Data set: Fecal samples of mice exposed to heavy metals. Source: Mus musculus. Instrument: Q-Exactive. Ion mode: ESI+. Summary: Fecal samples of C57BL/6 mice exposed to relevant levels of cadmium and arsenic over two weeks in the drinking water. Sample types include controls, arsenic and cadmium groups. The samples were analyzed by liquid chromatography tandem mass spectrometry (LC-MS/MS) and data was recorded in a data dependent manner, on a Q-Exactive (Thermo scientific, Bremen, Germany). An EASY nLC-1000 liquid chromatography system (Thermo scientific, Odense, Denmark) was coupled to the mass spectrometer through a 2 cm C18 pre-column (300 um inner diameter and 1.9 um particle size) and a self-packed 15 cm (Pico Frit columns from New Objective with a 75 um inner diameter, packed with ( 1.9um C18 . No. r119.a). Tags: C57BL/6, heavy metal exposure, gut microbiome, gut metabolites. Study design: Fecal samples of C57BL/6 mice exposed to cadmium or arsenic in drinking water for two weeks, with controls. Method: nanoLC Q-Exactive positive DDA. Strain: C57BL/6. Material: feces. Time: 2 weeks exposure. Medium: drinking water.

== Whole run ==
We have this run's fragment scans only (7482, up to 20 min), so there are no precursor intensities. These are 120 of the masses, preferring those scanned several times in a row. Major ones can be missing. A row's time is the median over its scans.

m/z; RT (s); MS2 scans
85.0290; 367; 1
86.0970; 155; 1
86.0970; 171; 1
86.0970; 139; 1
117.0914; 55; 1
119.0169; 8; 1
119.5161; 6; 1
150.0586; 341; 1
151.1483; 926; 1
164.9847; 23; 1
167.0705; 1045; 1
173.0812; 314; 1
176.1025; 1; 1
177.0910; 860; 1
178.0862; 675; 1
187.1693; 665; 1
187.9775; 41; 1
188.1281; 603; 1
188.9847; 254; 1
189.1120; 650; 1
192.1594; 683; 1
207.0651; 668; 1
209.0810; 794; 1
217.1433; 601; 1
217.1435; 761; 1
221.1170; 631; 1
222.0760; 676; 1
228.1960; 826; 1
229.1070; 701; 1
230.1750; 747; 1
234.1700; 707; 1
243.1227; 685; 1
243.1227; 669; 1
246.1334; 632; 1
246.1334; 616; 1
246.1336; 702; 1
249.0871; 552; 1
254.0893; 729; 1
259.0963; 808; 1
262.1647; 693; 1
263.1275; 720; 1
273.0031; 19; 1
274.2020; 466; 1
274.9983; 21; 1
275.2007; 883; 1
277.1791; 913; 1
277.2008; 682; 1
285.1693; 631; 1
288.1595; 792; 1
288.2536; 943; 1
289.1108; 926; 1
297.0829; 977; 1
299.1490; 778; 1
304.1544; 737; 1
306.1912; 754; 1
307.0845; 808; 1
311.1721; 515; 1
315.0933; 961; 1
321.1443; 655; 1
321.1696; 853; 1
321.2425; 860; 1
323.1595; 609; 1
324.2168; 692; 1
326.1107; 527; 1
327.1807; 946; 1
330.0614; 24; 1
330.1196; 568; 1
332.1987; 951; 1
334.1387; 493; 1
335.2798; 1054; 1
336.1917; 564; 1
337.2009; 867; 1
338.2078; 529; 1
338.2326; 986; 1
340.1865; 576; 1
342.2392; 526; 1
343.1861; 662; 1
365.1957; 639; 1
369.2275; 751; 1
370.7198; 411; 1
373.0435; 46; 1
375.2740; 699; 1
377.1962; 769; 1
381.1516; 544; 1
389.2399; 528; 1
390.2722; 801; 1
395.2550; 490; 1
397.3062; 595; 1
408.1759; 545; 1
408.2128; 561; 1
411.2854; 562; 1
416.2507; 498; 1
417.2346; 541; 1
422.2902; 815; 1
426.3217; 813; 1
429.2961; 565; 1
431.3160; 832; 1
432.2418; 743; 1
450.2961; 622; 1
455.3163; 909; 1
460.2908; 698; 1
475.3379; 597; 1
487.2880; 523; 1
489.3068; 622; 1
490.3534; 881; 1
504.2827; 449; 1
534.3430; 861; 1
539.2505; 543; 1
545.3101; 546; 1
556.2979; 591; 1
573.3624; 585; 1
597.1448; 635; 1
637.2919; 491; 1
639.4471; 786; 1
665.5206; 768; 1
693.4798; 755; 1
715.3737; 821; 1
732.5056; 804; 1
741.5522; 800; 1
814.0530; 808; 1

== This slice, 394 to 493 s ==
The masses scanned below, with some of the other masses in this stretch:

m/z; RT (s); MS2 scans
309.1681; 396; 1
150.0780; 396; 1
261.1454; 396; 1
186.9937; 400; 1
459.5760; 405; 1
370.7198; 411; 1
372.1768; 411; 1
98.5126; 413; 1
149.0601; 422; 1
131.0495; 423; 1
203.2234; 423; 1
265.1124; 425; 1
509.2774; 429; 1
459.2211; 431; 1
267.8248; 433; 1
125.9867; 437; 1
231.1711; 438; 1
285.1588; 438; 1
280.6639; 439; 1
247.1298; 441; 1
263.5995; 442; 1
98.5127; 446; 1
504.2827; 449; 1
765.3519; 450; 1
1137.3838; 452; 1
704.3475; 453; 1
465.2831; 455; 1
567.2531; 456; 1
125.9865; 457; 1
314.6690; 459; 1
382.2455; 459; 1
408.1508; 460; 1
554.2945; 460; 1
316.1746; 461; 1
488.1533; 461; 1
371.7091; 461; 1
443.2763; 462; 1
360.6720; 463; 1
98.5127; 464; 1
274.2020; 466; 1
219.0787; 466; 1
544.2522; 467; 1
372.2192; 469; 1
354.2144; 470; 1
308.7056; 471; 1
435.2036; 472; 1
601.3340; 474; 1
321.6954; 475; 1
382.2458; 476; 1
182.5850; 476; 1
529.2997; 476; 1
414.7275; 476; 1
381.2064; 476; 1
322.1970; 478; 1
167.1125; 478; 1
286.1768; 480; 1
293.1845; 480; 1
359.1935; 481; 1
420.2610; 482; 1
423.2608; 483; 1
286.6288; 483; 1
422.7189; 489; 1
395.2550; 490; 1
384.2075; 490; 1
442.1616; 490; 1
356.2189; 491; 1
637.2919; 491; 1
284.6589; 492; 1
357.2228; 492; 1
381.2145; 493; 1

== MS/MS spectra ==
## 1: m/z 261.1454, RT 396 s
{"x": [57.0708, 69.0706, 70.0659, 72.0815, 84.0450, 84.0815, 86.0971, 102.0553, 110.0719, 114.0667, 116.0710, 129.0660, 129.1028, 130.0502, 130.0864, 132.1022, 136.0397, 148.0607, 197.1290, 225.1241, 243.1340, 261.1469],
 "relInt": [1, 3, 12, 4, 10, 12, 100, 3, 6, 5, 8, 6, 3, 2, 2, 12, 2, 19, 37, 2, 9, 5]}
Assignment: Tentative: Leu-Glu (C11H20N2O5, [M+H]+), CC(C)CC(N)C(=O)NC(CCC(=O)O)C(=O)O, or a close isomer. (Organic acids and derivatives > Carboxylic acids and derivatives).
Annotated peaks: 57.0708 C4H9+; 69.0706 C5H9+; 70.0659 C4H8N+; 72.0815 C4H10N+; 84.0450 C4H6NO+; 84.0815 C5H10N+; 86.0971 C5H12N+; 102.0553 C4H8NO2+; 116.0710 C5H10NO2+; 129.1028 C6H13N2O+; 130.0502 C5H8NO3+; 130.0864 C6H12NO2+; 148.0607 C5H10NO4+; 243.1340 C11H19N2O4+ (H2O lost); 261.1469 C11H21N2O5+ precursor

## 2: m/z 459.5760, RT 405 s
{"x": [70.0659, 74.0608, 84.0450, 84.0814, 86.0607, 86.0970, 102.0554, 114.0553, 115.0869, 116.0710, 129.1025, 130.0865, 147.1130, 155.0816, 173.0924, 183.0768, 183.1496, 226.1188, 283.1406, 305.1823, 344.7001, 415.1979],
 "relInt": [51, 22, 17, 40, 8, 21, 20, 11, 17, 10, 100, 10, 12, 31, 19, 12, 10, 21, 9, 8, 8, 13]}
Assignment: Low-mass fragments fit 173.0924 C7H13N2O3+, 147.1130 C6H15N2O2+, 116.0710 C5H10NO2+, 115.0869 C5H11N2O+, 114.0553 C5H8NO2+, 102.0554 C4H8NO2+, 86.0970 C5H12N+, 86.0607 C4H8NO+, 84.0814 C5H10N+, 84.0450 C4H6NO+, 74.0608 C3H8NO+, 70.0659 C4H8N+. Possible markers: 86.0970 (leucine or isoleucine immonium), 84.0814 (lysine or pipecolate immonium), 84.0450 (glutamate or glutamine fragment).

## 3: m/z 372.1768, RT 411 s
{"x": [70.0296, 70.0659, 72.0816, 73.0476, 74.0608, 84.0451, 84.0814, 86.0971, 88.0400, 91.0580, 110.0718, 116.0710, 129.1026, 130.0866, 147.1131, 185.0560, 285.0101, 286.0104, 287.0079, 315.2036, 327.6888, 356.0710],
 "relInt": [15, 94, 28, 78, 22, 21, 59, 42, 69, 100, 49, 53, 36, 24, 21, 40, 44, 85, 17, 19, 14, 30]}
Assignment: Low-mass fragments fit 147.1131 C6H15N2O2+, 116.0710 C5H10NO2+, 88.0400 C3H6NO2+, 86.0971 C5H12N+, 84.0814 C5H10N+, 84.0451 C4H6NO+, 74.0608 C3H8NO+, 72.0816 C4H10N+, 70.0659 C4H8N+, 70.0296 C3H4NO+. Possible markers: 86.0971 (leucine or isoleucine immonium), 84.0814 (lysine or pipecolate immonium), 84.0451 (glutamate or glutamine fragment).

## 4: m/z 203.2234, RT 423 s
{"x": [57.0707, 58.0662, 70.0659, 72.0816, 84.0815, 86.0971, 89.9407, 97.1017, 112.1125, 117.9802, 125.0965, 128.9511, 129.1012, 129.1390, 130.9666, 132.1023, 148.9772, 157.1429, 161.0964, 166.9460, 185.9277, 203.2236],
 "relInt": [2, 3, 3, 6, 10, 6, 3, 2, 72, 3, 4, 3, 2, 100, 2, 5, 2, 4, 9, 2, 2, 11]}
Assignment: Spermine, C10H26N4, [M+H]+, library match (level 2). SMILES NCCCNCCCCNCCCN No standard was run, so an isomer is possible. (Organic nitrogen compounds > Organonitrogen compounds).
Annotated peaks: 58.0662 C3H8N+; 72.0816 C4H10N+; 84.0815 C5H10N+; 129.1390 C7H17N2+ (piece *CCCCNCCCN); 203.2236 C10H27N4+ precursor

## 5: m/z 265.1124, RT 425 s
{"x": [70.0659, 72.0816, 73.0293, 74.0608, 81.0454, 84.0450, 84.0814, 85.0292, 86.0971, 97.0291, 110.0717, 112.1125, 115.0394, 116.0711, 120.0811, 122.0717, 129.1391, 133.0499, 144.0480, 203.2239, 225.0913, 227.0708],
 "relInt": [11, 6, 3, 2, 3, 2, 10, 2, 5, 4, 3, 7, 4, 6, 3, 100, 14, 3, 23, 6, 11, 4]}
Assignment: The ion is C12H17N4OS+. Confidence 0.99. Likely class: Diazines.
Annotated peaks: 70.0659 C4H8N+; 72.0816 C4H10N+; 84.0814 C5H10N+; 86.0971 C5H12N+; 112.1125 C7H14N+; 122.0717 C6H8N3+; 144.0480 C6H10NOS+

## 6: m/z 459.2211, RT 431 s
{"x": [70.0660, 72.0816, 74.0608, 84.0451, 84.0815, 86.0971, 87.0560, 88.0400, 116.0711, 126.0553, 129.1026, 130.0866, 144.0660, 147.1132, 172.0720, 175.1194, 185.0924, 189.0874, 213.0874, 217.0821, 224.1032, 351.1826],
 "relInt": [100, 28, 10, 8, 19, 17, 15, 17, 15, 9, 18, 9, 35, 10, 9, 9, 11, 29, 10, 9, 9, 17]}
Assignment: Low-mass fragments fit 172.0720 C6H10N3O3+, 147.1132 C6H15N2O2+, 144.0660 C6H10NO3+, 116.0711 C5H10NO2+, 88.0400 C3H6NO2+, 87.0560 C3H7N2O+, 86.0971 C5H12N+, 84.0815 C5H10N+, 84.0451 C4H6NO+, 74.0608 C3H8NO+, 72.0816 C4H10N+, 70.0660 C4H8N+. Possible markers: 86.0971 (leucine or isoleucine immonium), 84.0815 (lysine or pipecolate immonium), 70.0660 (proline immonium).

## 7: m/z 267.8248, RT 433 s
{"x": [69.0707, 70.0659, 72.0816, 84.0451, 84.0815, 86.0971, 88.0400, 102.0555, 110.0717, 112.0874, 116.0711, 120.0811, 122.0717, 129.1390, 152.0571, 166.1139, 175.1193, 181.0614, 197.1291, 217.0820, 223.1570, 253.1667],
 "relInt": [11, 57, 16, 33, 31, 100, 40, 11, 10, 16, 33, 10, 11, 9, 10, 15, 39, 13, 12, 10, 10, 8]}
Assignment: Unknown.

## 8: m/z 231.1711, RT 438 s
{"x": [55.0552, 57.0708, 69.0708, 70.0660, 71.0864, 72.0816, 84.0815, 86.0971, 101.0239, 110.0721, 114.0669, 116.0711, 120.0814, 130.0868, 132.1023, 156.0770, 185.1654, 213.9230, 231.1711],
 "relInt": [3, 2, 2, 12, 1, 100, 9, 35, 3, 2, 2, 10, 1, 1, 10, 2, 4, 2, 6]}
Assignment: C11H23N2O3+; most likely C11H22N2O3 as [M+H]+. No structure assigned. Confidence 0.97. Likely class: Carboxylic acids and derivatives.
Ranked candidates for C11H22N2O3 [M+H]+: Valylleucine, CC(C)CC(NC(=O)C(N)C(C)C)C(=O)O 8%; ValylIsoleucine, CCC(C)C(NC(=O)C(N)C(C)C)C(=O)O 5%; not listed 87%
Annotated peaks: 70.0660 C4H8N+; 72.0816 C4H10N+; 84.0815 C5H10N+; 86.0971 C5H12N+; 116.0711 C5H10NO2+; 132.1023 C6H14NO2+ (C5H9NO lost); 185.1654 C10H21N2O+ (CH2O2 lost); 231.1711 C11H23N2O3+ precursor

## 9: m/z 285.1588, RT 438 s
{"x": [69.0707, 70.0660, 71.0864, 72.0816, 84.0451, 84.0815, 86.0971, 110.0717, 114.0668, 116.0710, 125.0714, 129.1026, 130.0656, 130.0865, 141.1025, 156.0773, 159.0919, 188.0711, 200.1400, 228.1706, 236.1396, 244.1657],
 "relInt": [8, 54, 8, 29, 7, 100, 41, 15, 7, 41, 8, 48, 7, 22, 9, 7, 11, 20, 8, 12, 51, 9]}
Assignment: Low-mass fragments fit 159.0919 C10H11N2+, 130.0656 C9H8N+, 116.0710 C5H10NO2+, 86.0971 C5H12N+, 84.0815 C5H10N+, 84.0451 C4H6NO+, 72.0816 C4H10N+, 71.0864 C5H11+, 70.0660 C4H8N+, 69.0707 C5H9+. Possible markers: 86.0971 (leucine or isoleucine immonium), 84.0815 (lysine or pipecolate immonium), 70.0660 (proline immonium).

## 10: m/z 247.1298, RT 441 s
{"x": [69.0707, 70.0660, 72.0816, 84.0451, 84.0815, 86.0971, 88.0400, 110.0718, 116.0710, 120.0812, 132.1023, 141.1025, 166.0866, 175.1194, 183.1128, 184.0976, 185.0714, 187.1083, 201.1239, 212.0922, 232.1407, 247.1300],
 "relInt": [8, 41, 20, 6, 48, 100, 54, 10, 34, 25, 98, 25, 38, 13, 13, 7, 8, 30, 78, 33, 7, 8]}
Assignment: Level 3: C10H18N2O5 | [M+H]+ | aspartylleucine or isomer | OC(=O)CC(N)C(=O)NC(CC(C)C)C(=O)O. (Organic acids and derivatives / Carboxylic acids and derivatives).
Annotated peaks: 69.0707 C5H9+; 70.0660 C4H8N+; 72.0816 C4H10N+; 84.0451 C4H6NO+; 84.0815 C5H10N+; 86.0971 C5H12N+; 88.0400 C3H6NO2+; 116.0710 C5H10NO2+; 120.0812 C8H10N+; 132.1023 C6H14NO2+; 141.1025 C7H13N2O+; 166.0866 C9H12NO2+; 183.1128 C9H15N2O2+ (CH2O2 + H2O lost); 184.0976 C9H14NO3+ (CH5NO2 lost); 187.1083 C8H15N2O3+ (C2H4O2 lost); 201.1239 C9H17N2O3+ (CH2O2 lost); 212.0922 C10H14NO4+ (H2O + NH3 lost); 247.1300 C10H19N2O5+ precursor

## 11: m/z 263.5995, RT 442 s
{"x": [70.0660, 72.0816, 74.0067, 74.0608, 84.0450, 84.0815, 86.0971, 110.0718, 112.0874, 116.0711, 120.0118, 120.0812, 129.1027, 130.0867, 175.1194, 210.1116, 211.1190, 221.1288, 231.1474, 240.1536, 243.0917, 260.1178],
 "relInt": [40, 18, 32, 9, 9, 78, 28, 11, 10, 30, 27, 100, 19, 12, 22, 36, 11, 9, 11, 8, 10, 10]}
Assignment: Unassigned.

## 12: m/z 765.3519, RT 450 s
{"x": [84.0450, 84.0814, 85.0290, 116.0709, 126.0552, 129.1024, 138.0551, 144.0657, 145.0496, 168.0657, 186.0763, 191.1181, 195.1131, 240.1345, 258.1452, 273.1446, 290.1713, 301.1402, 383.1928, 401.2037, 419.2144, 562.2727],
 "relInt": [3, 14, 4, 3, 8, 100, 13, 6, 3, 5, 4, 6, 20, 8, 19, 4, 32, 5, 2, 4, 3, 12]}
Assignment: C31H53N6O16+; most likely C31H52N6O16 as [M+H]+. No structure assigned. Confidence 0.92. Likely class: Carboxylic acids and derivatives.
Ranked candidates for C31H52N6O16 [M+H]+: CC(=O)NC1C(O)OC(CO)C(O)C1OC(C)C(=O)NC(C)C(=O)NC(CCC(=O)NC(CCCCN)C(=O)NC(C)C(=O)OC(C)C(=O)O)C(=O)O (in silico) 17%; not listed 83%
Annotated peaks: 84.0814 C5H10N+; 126.0552 C6H8NO2+; 129.1024 C6H13N2O+; 138.0551 C7H8NO2+; 144.0657 C6H10NO3+; 168.0657 C8H10NO3+; 191.1181 C11H15N2O+; 195.1131 C10H15N2O2+; 240.1345 C11H18N3O3+; 258.1452 C11H20N3O4+; 290.1713 C12H24N3O5+; 301.1402 C13H21N2O6+

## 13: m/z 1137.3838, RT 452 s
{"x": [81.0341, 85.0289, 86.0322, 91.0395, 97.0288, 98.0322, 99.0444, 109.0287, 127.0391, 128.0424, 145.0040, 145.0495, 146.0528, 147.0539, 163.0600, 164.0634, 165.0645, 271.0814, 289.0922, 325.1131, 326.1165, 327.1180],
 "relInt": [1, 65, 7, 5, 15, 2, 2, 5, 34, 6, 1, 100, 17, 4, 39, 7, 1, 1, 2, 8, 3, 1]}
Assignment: Low-mass fragments fit 91.0395 C3H7O3+, 85.0289 C4H5O2+.

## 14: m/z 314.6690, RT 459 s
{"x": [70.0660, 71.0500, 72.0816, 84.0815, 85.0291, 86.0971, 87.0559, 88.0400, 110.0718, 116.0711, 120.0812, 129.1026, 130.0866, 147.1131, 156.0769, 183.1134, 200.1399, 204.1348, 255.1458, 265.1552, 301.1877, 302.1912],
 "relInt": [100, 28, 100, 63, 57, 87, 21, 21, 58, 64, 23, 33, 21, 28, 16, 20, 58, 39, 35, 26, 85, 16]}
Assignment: Low-mass fragments fit 88.0400 C3H6NO2+, 87.0559 C3H7N2O+, 86.0971 C5H12N+, 85.0291 C4H5O2+, 84.0815 C5H10N+, 72.0816 C4H10N+, 71.0500 C4H7O+, 70.0660 C4H8N+. Possible markers: 86.0971 (leucine or isoleucine immonium), 84.0815 (lysine or pipecolate immonium), 70.0660 (proline immonium).

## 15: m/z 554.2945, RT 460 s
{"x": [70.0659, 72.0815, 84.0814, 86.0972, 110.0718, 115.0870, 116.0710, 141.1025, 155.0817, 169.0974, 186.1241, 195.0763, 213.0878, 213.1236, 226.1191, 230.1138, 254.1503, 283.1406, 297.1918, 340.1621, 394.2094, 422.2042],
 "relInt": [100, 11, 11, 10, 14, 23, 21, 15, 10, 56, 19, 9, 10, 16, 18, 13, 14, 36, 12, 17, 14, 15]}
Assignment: C24H40N7O8+; most likely C24H39N7O8 as [M+H]+. No structure assigned. Confidence 0.89. Likely class: Polypeptides.
Annotated peaks: 70.0659 C4H8N+; 72.0815 C4H10N+; 84.0814 C5H10N+; 86.0972 C5H12N+; 110.0718 C5H8N3+; 115.0870 C5H11N2O+; 116.0710 C5H10NO2+; 141.1025 C7H13N2O+; 155.0817 C7H11N2O2+; 169.0974 C8H13N2O2+; 186.1241 C8H16N3O2+; 195.0763 C9H11N2O3+; 213.0878 C9H13N2O4+; 213.1236 C10H17N2O3+; 226.1191 C10H16N3O3+; 230.1138 C9H16N3O4+; 254.1503 C12H20N3O3+; 340.1621 C14H22N5O5+; 394.2094 C18H28N5O5+; 422.2042 C19H28N5O6+

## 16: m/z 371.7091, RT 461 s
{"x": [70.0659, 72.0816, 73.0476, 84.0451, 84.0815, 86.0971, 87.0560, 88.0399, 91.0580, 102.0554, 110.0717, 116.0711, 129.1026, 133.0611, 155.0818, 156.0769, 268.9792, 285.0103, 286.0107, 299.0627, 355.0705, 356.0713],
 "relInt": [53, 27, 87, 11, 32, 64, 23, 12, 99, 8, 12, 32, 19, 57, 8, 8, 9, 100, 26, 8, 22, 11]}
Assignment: Likely siloxane background ion. Confidence 0.95.

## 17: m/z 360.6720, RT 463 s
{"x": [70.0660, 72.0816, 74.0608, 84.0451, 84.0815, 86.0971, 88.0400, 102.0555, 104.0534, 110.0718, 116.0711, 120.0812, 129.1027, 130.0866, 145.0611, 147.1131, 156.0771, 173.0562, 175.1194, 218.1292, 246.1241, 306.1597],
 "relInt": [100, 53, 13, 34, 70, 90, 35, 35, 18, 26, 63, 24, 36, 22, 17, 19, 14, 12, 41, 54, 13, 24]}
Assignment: Low-mass fragments fit 156.0771 C6H10N3O2+, 147.1131 C6H15N2O2+, 145.0611 C5H9N2O3+, 120.0812 C8H10N+, 116.0711 C5H10NO2+, 102.0555 C4H8NO2+, 88.0400 C3H6NO2+, 86.0971 C5H12N+, 84.0815 C5H10N+, 84.0451 C4H6NO+, 74.0608 C3H8NO+, 72.0816 C4H10N+, 70.0660 C4H8N+. Possible markers: 120.0812 (phenylalanine immonium), 86.0971 (leucine or isoleucine immonium), 84.0815 (lysine or pipecolate immonium).

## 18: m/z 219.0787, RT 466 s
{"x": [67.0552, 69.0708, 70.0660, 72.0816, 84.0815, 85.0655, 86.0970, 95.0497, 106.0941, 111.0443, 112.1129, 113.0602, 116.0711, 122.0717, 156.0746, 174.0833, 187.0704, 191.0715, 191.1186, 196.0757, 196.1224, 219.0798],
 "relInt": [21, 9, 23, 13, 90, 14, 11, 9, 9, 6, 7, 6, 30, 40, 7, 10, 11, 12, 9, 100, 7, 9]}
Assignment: Low-mass fragments fit 116.0711 C5H10NO2+, 112.1129 C7H14N+, 95.0497 C6H7O+, 86.0970 C5H12N+, 85.0655 C5H9O+, 84.0815 C5H10N+, 72.0816 C4H10N+, 70.0660 C4H8N+, 69.0708 C5H9+, 67.0552 C5H7+. Possible markers: 84.0815 (lysine or pipecolate immonium), 70.0660 (proline immonium).

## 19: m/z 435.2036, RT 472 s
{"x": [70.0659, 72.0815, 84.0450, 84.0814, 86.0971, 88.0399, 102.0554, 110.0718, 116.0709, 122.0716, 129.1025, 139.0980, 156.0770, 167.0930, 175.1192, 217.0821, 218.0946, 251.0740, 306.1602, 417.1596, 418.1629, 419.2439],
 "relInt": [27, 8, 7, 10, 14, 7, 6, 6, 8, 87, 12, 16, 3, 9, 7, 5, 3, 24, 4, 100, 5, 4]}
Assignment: Low-mass fragments fit 139.0980 C6H11N4+, 122.0716 C6H8N3+, 116.0709 C5H10NO2+, 102.0554 C4H8NO2+, 88.0399 C3H6NO2+, 86.0971 C5H12N+, 84.0814 C5H10N+, 84.0450 C4H6NO+, 72.0815 C4H10N+, 70.0659 C4H8N+. Possible markers: 70.0659 (proline immonium).

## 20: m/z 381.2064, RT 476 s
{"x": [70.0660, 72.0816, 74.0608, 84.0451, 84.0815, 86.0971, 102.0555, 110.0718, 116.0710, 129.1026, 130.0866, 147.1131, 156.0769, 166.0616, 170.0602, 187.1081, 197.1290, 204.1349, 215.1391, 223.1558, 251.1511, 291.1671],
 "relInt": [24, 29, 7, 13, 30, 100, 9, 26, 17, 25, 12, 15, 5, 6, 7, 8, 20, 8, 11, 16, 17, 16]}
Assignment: Low-mass fragments fit 147.1131 C6H15N2O2+, 116.0710 C5H10NO2+, 102.0555 C4H8NO2+, 86.0971 C5H12N+, 84.0815 C5H10N+, 84.0451 C4H6NO+, 74.0608 C3H8NO+, 72.0816 C4H10N+, 70.0660 C4H8N+. Possible markers: 86.0971 (leucine or isoleucine immonium), 84.0815 (lysine or pipecolate immonium), 70.0660 (proline immonium).

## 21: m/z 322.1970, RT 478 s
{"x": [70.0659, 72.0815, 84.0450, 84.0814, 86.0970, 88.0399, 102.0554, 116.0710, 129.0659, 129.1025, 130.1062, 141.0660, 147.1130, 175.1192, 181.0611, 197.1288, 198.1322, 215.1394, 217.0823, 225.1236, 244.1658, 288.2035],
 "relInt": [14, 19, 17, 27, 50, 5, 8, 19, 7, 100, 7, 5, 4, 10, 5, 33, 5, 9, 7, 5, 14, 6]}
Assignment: Low-mass fragments fit 129.0659 C5H9N2O2+, 116.0710 C5H10NO2+, 102.0554 C4H8NO2+, 86.0970 C5H12N+, 84.0814 C5H10N+, 84.0450 C4H6NO+, 72.0815 C4H10N+, 70.0659 C4H8N+. Possible markers: 86.0970 (leucine or isoleucine immonium), 84.0814 (lysine or pipecolate immonium), 84.0450 (glutamate or glutamine fragment). Ranked ion formulas (unconfirmed): C13H28N3O6+, score 0.12.

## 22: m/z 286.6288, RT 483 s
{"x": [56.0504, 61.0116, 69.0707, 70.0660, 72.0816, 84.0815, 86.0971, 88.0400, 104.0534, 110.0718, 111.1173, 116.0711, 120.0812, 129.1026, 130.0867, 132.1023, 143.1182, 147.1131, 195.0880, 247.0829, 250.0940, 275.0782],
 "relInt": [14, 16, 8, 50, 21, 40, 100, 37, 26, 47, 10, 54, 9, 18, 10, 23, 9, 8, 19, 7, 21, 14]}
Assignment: Low-mass fragments fit 86.0971 C5H12N+, 84.0815 C5H10N+, 72.0816 C4H10N+, 70.0660 C4H8N+, 69.0707 C5H9+, 56.0504 C3H6N+. Possible markers: 86.0971 (leucine or isoleucine immonium), 84.0815 (lysine or pipecolate immonium), 70.0660 (proline immonium).

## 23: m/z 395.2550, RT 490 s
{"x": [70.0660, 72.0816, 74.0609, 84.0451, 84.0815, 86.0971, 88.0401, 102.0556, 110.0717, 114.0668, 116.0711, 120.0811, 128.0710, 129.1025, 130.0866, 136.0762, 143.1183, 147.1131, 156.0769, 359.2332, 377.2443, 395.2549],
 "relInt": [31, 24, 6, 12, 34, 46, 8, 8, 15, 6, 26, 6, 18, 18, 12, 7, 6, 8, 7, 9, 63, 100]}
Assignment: Ion formula probably C21H35N2O5+. Confidence 0.76.
Annotated peaks: 70.0660 C4H8N+; 72.0816 C4H10N+; 74.0609 C3H8NO+; 84.0451 C4H6NO+; 84.0815 C5H10N+; 86.0971 C5H12N+; 88.0401 C3H6NO2+; 102.0556 C4H8NO2+; 116.0711 C5H10NO2+; 120.0811 C8H10N+; 128.0710 C6H10NO2+; 129.1025 C6H13N2O+; 130.0866 C6H12NO2+; 136.0762 C8H10NO+; 143.1183 C7H15N2O+; 147.1131 C6H15N2O2+; 359.2332 C21H31N2O3+ (2 H2O lost); 377.2443 C21H33N2O4+ (H2O lost); 395.2549 C21H35N2O5+ precursor

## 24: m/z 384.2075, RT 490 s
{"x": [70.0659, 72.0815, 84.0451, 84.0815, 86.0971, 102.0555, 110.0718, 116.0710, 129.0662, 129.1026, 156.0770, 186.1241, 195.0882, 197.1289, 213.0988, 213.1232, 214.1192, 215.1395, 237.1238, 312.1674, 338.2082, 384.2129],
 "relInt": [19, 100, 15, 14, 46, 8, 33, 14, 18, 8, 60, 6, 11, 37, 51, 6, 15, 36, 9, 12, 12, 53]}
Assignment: Low-mass fragments fit 156.0770 C6H10N3O2+, 129.0662 C5H9N2O2+, 116.0710 C5H10NO2+, 102.0555 C4H8NO2+, 86.0971 C5H12N+, 84.0815 C5H10N+, 84.0451 C4H6NO+, 72.0815 C4H10N+, 70.0659 C4H8N+. Possible markers: 86.0971 (leucine or isoleucine immonium), 70.0659 (proline immonium).

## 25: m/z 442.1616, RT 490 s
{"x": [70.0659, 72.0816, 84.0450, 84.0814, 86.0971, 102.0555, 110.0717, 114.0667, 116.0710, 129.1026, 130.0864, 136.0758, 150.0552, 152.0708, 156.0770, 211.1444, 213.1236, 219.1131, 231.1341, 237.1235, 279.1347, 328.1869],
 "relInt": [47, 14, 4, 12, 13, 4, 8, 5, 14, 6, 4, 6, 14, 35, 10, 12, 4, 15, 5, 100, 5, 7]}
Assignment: Low-mass fragments fit 156.0770 C6H10N3O2+, 116.0710 C5H10NO2+, 86.0971 C5H12N+, 84.0814 C5H10N+, 72.0816 C4H10N+, 70.0659 C4H8N+. Possible markers: 70.0659 (proline immonium). Ranked ion formulas (unconfirmed): C22H24N3O7+, score 0.36.

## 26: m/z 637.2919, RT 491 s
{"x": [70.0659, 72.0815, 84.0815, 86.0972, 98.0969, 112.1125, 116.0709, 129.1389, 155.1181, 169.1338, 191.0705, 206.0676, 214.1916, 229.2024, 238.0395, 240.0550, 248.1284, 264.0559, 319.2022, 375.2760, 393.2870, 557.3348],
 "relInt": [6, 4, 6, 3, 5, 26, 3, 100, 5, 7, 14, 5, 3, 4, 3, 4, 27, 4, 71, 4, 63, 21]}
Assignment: Losses from the precursor: SO3 to 557.3348. Low-mass fragments fit 129.1389 C7H17N2+, 112.1125 C7H14N+, 84.0815 C5H10N+, 70.0659 C4H8N+. Ranked ion formulas (unconfirmed): C26H45N4O14+, score 0.09.

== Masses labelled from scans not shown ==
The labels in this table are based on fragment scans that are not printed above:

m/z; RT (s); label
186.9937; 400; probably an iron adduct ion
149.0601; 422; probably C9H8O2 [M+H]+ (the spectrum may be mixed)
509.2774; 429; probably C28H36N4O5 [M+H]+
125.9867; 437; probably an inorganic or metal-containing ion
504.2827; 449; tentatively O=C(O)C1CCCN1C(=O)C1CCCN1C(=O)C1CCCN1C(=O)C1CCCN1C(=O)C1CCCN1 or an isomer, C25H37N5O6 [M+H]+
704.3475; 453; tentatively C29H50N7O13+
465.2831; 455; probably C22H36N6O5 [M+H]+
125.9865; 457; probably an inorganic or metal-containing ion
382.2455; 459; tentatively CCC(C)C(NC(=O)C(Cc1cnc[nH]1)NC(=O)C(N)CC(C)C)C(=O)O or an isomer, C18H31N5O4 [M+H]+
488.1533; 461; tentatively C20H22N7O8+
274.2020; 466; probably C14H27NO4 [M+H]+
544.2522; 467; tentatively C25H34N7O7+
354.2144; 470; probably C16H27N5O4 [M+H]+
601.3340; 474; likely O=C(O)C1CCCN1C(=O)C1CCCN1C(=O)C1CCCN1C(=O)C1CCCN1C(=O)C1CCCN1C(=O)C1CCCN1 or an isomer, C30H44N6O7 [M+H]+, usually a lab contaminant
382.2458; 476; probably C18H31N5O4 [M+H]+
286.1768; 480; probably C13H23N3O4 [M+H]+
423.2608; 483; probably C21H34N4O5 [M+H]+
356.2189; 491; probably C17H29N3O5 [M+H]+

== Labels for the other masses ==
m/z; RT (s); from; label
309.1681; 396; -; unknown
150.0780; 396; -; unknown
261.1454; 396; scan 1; tentatively Leu-Glu or an isomer, C11H20N2O5 [M+H]+
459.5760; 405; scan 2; unknown
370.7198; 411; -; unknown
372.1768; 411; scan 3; unknown
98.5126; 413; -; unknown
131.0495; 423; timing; probably [M+H-H2O]+ of the molecule that gives 149.0601 (C9H8O2)
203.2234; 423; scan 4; putatively Spermine, C10H26N4 [M+H]+
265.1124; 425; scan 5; C12H17N4OS+
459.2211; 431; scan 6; unknown
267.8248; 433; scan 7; unknown
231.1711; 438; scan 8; probably C11H22N2O3 [M+H]+
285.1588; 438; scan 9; unknown
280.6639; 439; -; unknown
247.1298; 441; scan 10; tentatively aspartylleucine or an isomer, C10H18N2O5 [M+H]+
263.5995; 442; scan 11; unknown
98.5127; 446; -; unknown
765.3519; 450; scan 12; probably C31H52N6O16 [M+H]+
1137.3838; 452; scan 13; unknown
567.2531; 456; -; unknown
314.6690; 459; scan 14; unknown
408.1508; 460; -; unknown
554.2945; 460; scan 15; probably C24H39N7O8 [M+H]+
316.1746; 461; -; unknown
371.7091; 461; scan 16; probably a siloxane background ion
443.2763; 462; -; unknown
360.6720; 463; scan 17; unknown
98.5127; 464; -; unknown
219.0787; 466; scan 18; unknown
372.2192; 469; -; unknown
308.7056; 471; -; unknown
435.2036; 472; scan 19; unknown
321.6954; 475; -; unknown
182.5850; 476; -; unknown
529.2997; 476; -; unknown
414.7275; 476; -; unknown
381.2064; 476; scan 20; unknown
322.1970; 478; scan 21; unknown
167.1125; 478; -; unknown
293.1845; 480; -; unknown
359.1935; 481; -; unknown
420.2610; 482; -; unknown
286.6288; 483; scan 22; unknown
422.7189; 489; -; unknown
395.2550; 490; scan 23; tentatively C21H35N2O5+
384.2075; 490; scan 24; unknown
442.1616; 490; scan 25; unknown
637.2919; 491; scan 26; unknown
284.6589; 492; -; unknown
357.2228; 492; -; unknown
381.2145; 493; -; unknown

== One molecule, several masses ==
- At 422 s, 2 masses probably come from one molecule, C9H8O2: 149.0601 [M+H]+ and 131.0495 [M+H-H2O]+.